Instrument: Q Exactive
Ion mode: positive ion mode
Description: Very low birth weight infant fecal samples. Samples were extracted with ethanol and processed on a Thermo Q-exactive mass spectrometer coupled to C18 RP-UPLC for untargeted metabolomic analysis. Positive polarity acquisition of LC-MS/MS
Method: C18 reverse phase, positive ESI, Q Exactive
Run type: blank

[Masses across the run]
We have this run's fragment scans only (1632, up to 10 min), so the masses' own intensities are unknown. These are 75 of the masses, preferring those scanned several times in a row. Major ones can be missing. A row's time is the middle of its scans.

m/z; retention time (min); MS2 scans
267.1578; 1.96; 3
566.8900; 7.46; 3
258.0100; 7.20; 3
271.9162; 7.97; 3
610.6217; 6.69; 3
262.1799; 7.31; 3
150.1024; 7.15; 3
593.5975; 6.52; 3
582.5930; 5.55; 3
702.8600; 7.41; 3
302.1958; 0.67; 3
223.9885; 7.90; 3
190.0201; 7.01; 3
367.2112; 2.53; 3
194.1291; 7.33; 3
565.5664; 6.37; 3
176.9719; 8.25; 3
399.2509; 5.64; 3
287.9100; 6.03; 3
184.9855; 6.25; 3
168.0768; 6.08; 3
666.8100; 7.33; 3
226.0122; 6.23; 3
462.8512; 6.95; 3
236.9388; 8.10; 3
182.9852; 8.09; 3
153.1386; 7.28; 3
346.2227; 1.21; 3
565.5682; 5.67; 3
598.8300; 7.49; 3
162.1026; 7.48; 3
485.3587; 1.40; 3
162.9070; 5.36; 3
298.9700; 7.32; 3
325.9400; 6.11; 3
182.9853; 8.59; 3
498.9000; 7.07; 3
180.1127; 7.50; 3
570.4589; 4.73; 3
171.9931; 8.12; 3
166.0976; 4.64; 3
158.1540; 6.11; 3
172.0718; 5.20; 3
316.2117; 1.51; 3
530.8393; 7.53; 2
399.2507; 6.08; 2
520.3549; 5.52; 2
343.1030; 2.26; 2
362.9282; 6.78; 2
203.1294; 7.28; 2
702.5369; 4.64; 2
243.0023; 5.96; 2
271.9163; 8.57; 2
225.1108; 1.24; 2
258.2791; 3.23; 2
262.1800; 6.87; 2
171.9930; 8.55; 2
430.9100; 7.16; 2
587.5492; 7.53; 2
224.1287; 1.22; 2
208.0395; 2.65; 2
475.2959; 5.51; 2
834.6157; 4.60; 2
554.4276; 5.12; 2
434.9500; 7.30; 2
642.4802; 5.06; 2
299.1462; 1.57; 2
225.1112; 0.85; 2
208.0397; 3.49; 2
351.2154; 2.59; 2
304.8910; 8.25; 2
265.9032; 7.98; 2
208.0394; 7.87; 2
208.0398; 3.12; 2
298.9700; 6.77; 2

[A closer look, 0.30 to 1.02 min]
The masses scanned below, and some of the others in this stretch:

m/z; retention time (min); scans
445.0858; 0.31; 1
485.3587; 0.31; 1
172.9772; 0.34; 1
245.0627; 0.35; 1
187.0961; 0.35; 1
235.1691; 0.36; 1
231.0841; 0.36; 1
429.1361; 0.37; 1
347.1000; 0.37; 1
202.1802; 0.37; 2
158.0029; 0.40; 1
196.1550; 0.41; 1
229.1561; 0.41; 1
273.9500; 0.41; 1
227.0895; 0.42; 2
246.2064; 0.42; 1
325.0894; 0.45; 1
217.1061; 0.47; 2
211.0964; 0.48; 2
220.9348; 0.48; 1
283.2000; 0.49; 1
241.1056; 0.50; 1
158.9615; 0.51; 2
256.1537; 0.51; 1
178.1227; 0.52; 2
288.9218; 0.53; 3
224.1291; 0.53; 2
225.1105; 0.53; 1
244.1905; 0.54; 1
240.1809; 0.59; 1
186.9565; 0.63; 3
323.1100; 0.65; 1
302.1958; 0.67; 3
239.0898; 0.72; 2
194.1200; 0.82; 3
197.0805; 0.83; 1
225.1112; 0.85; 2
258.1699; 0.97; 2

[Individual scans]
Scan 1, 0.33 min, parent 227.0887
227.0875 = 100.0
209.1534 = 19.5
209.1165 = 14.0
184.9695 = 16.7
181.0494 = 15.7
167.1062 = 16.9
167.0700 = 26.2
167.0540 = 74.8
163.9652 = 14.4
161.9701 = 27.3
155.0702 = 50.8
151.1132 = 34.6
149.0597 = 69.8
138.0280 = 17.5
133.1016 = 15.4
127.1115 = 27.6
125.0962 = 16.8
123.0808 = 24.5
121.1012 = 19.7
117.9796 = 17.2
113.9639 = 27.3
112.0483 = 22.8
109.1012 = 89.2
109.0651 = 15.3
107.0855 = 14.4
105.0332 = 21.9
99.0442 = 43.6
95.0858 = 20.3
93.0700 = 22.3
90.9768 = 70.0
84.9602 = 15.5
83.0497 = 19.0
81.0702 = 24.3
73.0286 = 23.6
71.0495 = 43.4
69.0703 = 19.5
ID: Likely metal adduct ion. This scan alone may not settle the call. (p = 0.77)

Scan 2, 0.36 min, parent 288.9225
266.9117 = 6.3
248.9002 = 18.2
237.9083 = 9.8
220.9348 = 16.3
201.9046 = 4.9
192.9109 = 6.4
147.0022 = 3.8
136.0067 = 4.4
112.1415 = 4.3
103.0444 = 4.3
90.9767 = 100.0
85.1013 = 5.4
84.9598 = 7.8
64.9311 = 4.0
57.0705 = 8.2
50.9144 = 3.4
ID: Likely inorganic or metal-containing ion. (p = 0.80)

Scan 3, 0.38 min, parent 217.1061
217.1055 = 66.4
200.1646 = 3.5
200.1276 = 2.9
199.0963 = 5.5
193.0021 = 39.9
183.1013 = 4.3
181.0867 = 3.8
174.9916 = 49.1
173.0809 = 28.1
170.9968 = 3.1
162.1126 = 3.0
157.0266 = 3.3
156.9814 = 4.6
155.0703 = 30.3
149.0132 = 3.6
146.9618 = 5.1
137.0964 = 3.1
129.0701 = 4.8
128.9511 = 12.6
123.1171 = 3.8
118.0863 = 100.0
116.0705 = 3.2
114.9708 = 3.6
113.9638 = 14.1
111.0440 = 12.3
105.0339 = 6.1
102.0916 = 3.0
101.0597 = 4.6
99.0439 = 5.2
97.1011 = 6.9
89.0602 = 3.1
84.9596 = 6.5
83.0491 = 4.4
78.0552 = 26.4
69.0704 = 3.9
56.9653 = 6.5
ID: Tentative composition C9H14N4NaO+. This scan alone may not settle the call.

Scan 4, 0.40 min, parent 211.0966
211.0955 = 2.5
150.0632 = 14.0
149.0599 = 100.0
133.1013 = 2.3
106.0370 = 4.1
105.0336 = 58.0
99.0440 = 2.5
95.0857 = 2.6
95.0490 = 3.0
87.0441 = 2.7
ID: [M+H]+ of C11H14O4; a weak lead is 2-(2-Hydroxyethoxy)ethyl benzoate, O=C(OCCOCCO)c1ccccc1 or something close to it. (p = 0.52). Likely class: Benzene and substituted derivatives.
Assigned peaks:
211.0955 C11H15O4+ precursor
149.0599 C9H9O2+ (loss of C2H6O2)
105.0336 C7H5O+ (loss of C4H10O3)
Possible structures for C11H14O4 [M+H]+ (probability):
2-(2-Hydroxyethoxy)ethyl benzoate, O=C(OCCOCCO)c1ccccc1: 0.44
not listed: 0.56

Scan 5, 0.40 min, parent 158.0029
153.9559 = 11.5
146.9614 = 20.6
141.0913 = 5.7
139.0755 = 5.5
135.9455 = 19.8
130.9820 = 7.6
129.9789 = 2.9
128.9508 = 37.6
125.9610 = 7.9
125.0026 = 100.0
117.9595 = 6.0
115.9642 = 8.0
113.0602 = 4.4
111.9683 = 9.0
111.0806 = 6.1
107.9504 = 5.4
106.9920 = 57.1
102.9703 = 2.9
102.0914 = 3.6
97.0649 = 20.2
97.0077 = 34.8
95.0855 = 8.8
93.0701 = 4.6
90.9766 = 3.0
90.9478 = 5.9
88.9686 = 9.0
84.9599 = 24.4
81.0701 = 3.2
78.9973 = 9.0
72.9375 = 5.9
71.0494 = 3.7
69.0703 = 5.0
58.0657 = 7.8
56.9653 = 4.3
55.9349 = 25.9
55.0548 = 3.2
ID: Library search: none. No confident formula.

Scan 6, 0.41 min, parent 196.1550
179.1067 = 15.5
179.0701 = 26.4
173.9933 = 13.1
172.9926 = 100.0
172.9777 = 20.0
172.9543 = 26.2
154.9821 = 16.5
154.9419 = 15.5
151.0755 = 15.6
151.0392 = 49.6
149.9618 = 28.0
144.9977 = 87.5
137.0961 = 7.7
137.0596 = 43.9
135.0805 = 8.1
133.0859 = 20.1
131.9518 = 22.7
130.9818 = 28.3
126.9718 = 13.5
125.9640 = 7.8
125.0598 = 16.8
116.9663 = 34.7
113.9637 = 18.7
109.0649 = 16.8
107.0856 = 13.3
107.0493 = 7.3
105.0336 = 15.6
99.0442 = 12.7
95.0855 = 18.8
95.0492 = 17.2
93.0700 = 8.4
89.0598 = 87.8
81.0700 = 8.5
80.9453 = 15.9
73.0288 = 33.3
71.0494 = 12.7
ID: The ion is C8H22NO4+. This scan alone may not settle the call. Some main peaks are unassigned, so the spectrum may be mixed.

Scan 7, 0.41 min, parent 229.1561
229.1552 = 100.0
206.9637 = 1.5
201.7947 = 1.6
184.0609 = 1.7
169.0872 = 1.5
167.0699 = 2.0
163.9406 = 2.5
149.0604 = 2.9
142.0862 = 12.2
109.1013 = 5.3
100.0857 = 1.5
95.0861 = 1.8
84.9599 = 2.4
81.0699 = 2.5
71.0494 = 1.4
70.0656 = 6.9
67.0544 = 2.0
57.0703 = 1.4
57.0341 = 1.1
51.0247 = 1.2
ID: [M]+ of C11H21N2O3; best candidate, uncertain: Tmap, CC(C(=O)N1CCCC1C(=O)[O-])[N+](C)(C)C. (p = 0.63). Likely class: Carboxylic acids and derivatives. This scan alone may not settle the call.
Assigned peaks:
229.1552 C11H21N2O3+ precursor
142.0862 C7H12NO2+ (loss of C4H9NO)
109.1013 C8H13+ (loss of C3H8N2O3)
95.0861 C7H11+ (loss of C4H10N2O3)
81.0699 C6H9+ (loss of C5H12N2O3)
71.0494 C4H7O+ (loss of C7H14N2O2)
70.0656 C4H8N+ (loss of C7H13NO3)
67.0544 C5H7+ (loss of C6H14N2O3)
57.0703 C4H9+ (loss of C7H12N2O3)
57.0341 C3H5O+ (loss of C8H16N2O2)
Possible structures for C11H20N2O3 [M]+ (probability):
Tmap, CC(C(=O)N1CCCC1C(=O)[O-])[N+](C)(C)C: 0.63
not listed: 0.37

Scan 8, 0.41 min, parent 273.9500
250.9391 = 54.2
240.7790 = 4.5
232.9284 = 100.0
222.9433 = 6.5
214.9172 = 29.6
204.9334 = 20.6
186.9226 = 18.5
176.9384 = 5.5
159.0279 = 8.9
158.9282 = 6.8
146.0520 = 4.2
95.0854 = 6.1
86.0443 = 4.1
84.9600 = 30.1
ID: Likely inorganic or metal-containing ion. (p = 0.80)

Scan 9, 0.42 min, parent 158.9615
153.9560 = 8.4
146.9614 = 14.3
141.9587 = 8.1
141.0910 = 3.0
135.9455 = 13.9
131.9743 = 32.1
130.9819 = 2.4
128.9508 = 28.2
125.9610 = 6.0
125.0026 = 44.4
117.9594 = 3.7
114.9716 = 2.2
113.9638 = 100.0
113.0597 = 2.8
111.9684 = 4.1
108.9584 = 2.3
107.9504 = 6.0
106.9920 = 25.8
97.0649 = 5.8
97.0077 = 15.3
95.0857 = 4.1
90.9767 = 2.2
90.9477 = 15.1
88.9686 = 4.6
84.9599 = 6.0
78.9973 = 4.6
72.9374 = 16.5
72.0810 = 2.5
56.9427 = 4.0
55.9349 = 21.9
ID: Likely salt cluster ion. (p = 0.80)

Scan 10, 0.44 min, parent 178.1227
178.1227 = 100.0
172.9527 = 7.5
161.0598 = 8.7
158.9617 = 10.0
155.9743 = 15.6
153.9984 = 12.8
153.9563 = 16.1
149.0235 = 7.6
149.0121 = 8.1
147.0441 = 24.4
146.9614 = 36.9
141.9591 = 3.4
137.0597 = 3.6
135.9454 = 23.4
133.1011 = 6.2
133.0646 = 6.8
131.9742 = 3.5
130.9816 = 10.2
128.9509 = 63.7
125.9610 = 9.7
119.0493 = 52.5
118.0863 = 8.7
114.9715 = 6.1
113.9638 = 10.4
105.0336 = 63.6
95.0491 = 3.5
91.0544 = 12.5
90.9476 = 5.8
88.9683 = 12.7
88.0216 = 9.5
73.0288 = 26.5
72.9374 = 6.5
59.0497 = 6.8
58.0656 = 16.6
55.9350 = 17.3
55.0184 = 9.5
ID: The ion is C11H16NO+. Some main peaks are unassigned, so the spectrum may be mixed.

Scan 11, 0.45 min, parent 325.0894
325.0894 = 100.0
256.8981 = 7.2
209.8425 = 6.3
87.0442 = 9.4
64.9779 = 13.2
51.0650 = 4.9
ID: Tentative composition C13H18NaO8+. This scan alone may not settle the call.

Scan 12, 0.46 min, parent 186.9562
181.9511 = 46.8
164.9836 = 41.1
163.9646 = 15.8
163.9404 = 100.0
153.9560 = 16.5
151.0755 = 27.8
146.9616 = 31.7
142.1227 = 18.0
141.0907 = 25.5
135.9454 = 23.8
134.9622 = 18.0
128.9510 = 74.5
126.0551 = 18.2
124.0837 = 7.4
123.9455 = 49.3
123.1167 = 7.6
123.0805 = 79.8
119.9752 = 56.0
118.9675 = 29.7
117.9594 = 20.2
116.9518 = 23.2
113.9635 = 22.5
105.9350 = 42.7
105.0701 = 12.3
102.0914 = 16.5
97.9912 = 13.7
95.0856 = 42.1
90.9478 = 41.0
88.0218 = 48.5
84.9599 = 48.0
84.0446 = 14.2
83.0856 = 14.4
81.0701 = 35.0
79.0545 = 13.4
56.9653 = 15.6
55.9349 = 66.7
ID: Likely inorganic or metal-containing ion. (p = 0.80)

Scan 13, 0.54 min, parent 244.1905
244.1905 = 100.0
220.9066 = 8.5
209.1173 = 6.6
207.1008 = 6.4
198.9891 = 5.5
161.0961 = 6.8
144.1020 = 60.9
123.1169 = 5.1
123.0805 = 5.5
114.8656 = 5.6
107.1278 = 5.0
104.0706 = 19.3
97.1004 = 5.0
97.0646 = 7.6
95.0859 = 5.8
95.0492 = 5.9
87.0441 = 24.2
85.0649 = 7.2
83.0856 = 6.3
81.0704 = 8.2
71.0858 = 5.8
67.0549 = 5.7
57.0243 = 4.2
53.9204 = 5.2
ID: The ion is C13H26NO3+. (p = 0.99).
Assigned peaks:
244.1905 C13H26NO3+ precursor
144.1020 C7H14NO2+ (loss of C6H12O)
123.1169 C9H15+ (loss of C4H11NO3)
123.0805 C8H11O+
104.0706 C4H10NO2+ (loss of C9H16O)
97.1004 C7H13+ (loss of C6H13NO3)
97.0646 C6H9O+ (loss of C7H17NO2)
95.0859 C7H11+ (loss of C6H15NO3)
95.0492 C6H7O+
87.0441 C4H7O2+ (loss of C9H19NO)
85.0649 C5H9O+ (loss of C8H17NO2)
83.0856 C6H11+ (loss of C7H15NO3)
81.0704 C6H9+ (loss of C7H17NO3)
71.0858 C5H11+ (loss of C8H15NO3)
67.0549 C5H7+ (loss of C8H19NO3)
Possible structures for C13H25NO3 [M+H]+ (probability):
CC1(C)CC(O)CC(C)(C)N1CCCC(=O)O: 0.10
not listed: 0.90

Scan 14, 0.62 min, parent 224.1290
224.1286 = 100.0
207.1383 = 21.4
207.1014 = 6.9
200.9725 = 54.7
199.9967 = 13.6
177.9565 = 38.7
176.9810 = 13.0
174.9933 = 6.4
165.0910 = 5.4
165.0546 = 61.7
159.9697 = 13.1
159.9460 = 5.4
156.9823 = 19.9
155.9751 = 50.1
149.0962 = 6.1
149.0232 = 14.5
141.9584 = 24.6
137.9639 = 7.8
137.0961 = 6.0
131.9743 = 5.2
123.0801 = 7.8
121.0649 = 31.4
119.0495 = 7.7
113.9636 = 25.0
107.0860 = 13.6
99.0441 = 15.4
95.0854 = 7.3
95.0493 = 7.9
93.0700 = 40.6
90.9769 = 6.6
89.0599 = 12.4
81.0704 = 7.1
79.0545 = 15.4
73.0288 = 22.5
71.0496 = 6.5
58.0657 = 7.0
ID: The ion is C12H18NO3+. This scan alone may not settle the call.

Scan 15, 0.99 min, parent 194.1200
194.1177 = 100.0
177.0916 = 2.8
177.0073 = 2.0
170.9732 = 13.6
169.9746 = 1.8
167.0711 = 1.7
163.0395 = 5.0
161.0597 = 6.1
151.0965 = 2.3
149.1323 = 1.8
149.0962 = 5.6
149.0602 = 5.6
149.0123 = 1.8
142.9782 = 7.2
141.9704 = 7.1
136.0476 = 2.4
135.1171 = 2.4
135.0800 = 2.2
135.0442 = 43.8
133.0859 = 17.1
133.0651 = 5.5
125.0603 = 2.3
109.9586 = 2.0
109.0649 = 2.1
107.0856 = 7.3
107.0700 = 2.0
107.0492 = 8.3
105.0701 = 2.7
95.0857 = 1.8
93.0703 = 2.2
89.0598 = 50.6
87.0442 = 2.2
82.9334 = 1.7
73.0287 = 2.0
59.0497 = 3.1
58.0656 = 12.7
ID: C11H16NO2+; most likely C11H15NO2 as [M+H]+. No structure assigned. (p = 0.86).
Assigned peaks:
194.1177 C11H16NO2+ precursor
177.0916 C11H13O2+ (loss of NH3)
149.0962 C10H13O+ (loss of CH3NO)
149.0602 C9H9O2+ (loss of C2H7N)
135.1171 C10H15+ (loss of CHNO2)
135.0800 C9H11O+ (loss of C2H5NO)
135.0442 C8H7O2+ (loss of C3H9N)
133.0651 C9H9O+ (loss of C2H7NO)
125.0603 C7H9O2+ (loss of C4H7N)
109.0649 C7H9O+ (loss of C4H7NO)
107.0856 C8H11+ (loss of C3H5NO2)
107.0492 C7H7O+ (loss of C4H9NO)
105.0701 C8H9+ (loss of C3H7NO2)
93.0703 C7H9+ (loss of C4H7NO2)
87.0442 C4H7O2+ (loss of C7H9N)
73.0287 C3H5O2+ (loss of C8H11N)
59.0497 C3H7O+ (loss of C8H9NO)
58.0656 C3H8N+ (loss of C8H8O2)

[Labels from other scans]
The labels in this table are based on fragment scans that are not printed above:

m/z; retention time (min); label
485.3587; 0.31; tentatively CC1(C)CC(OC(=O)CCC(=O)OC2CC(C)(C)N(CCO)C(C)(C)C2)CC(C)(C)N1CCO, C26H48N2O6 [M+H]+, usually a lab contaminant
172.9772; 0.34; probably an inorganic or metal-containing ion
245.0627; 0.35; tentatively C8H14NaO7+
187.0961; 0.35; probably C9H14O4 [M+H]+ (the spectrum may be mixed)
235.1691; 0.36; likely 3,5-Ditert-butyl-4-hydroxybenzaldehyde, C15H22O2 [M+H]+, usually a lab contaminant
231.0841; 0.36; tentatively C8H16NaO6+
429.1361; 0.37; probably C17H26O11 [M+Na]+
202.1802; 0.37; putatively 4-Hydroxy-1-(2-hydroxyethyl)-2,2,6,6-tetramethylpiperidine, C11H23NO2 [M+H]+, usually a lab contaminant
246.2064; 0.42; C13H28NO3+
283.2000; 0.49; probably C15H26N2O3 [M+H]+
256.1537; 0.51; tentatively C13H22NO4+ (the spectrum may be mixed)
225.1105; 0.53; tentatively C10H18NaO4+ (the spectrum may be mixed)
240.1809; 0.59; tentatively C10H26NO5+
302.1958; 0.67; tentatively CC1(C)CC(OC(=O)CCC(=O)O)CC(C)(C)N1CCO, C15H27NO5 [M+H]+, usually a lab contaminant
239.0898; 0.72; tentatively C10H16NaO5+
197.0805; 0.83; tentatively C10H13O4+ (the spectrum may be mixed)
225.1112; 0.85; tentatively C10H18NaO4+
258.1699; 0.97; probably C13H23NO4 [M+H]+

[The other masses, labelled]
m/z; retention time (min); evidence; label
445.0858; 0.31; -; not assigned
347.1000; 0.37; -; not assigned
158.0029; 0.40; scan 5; not assigned
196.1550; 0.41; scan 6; probably C8H22NO4+ (the spectrum may be mixed)
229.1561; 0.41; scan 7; tentatively Tmap, C11H21N2O3 [M]+
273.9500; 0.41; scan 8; probably an inorganic or metal-containing ion
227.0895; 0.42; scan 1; probably a metal adduct ion
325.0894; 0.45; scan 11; tentatively C13H18NaO8+
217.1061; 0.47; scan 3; tentatively C9H14N4NaO+
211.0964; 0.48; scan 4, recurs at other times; tentatively 2-(2-Hydroxyethoxy)ethyl benzoate or an isomer, C11H14O4 [M+H]+, usually a lab contaminant (perhaps background, or a peak's tail)
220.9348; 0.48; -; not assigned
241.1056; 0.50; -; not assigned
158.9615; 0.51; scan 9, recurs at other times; probably a salt cluster ion (perhaps background, or a peak's tail)
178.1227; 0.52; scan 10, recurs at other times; probably C11H16NO+ (the spectrum may be mixed) (perhaps background, or a peak's tail)
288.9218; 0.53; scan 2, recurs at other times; probably an inorganic or metal-containing ion (perhaps background, or a peak's tail)
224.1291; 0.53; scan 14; probably C12H18NO3+
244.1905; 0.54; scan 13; C13H26NO3+
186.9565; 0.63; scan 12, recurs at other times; probably an inorganic or metal-containing ion (perhaps background, or a peak's tail)
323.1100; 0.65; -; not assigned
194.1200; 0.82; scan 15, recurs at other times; probably C11H15NO2 [M+H]+ (perhaps background, or a peak's tail)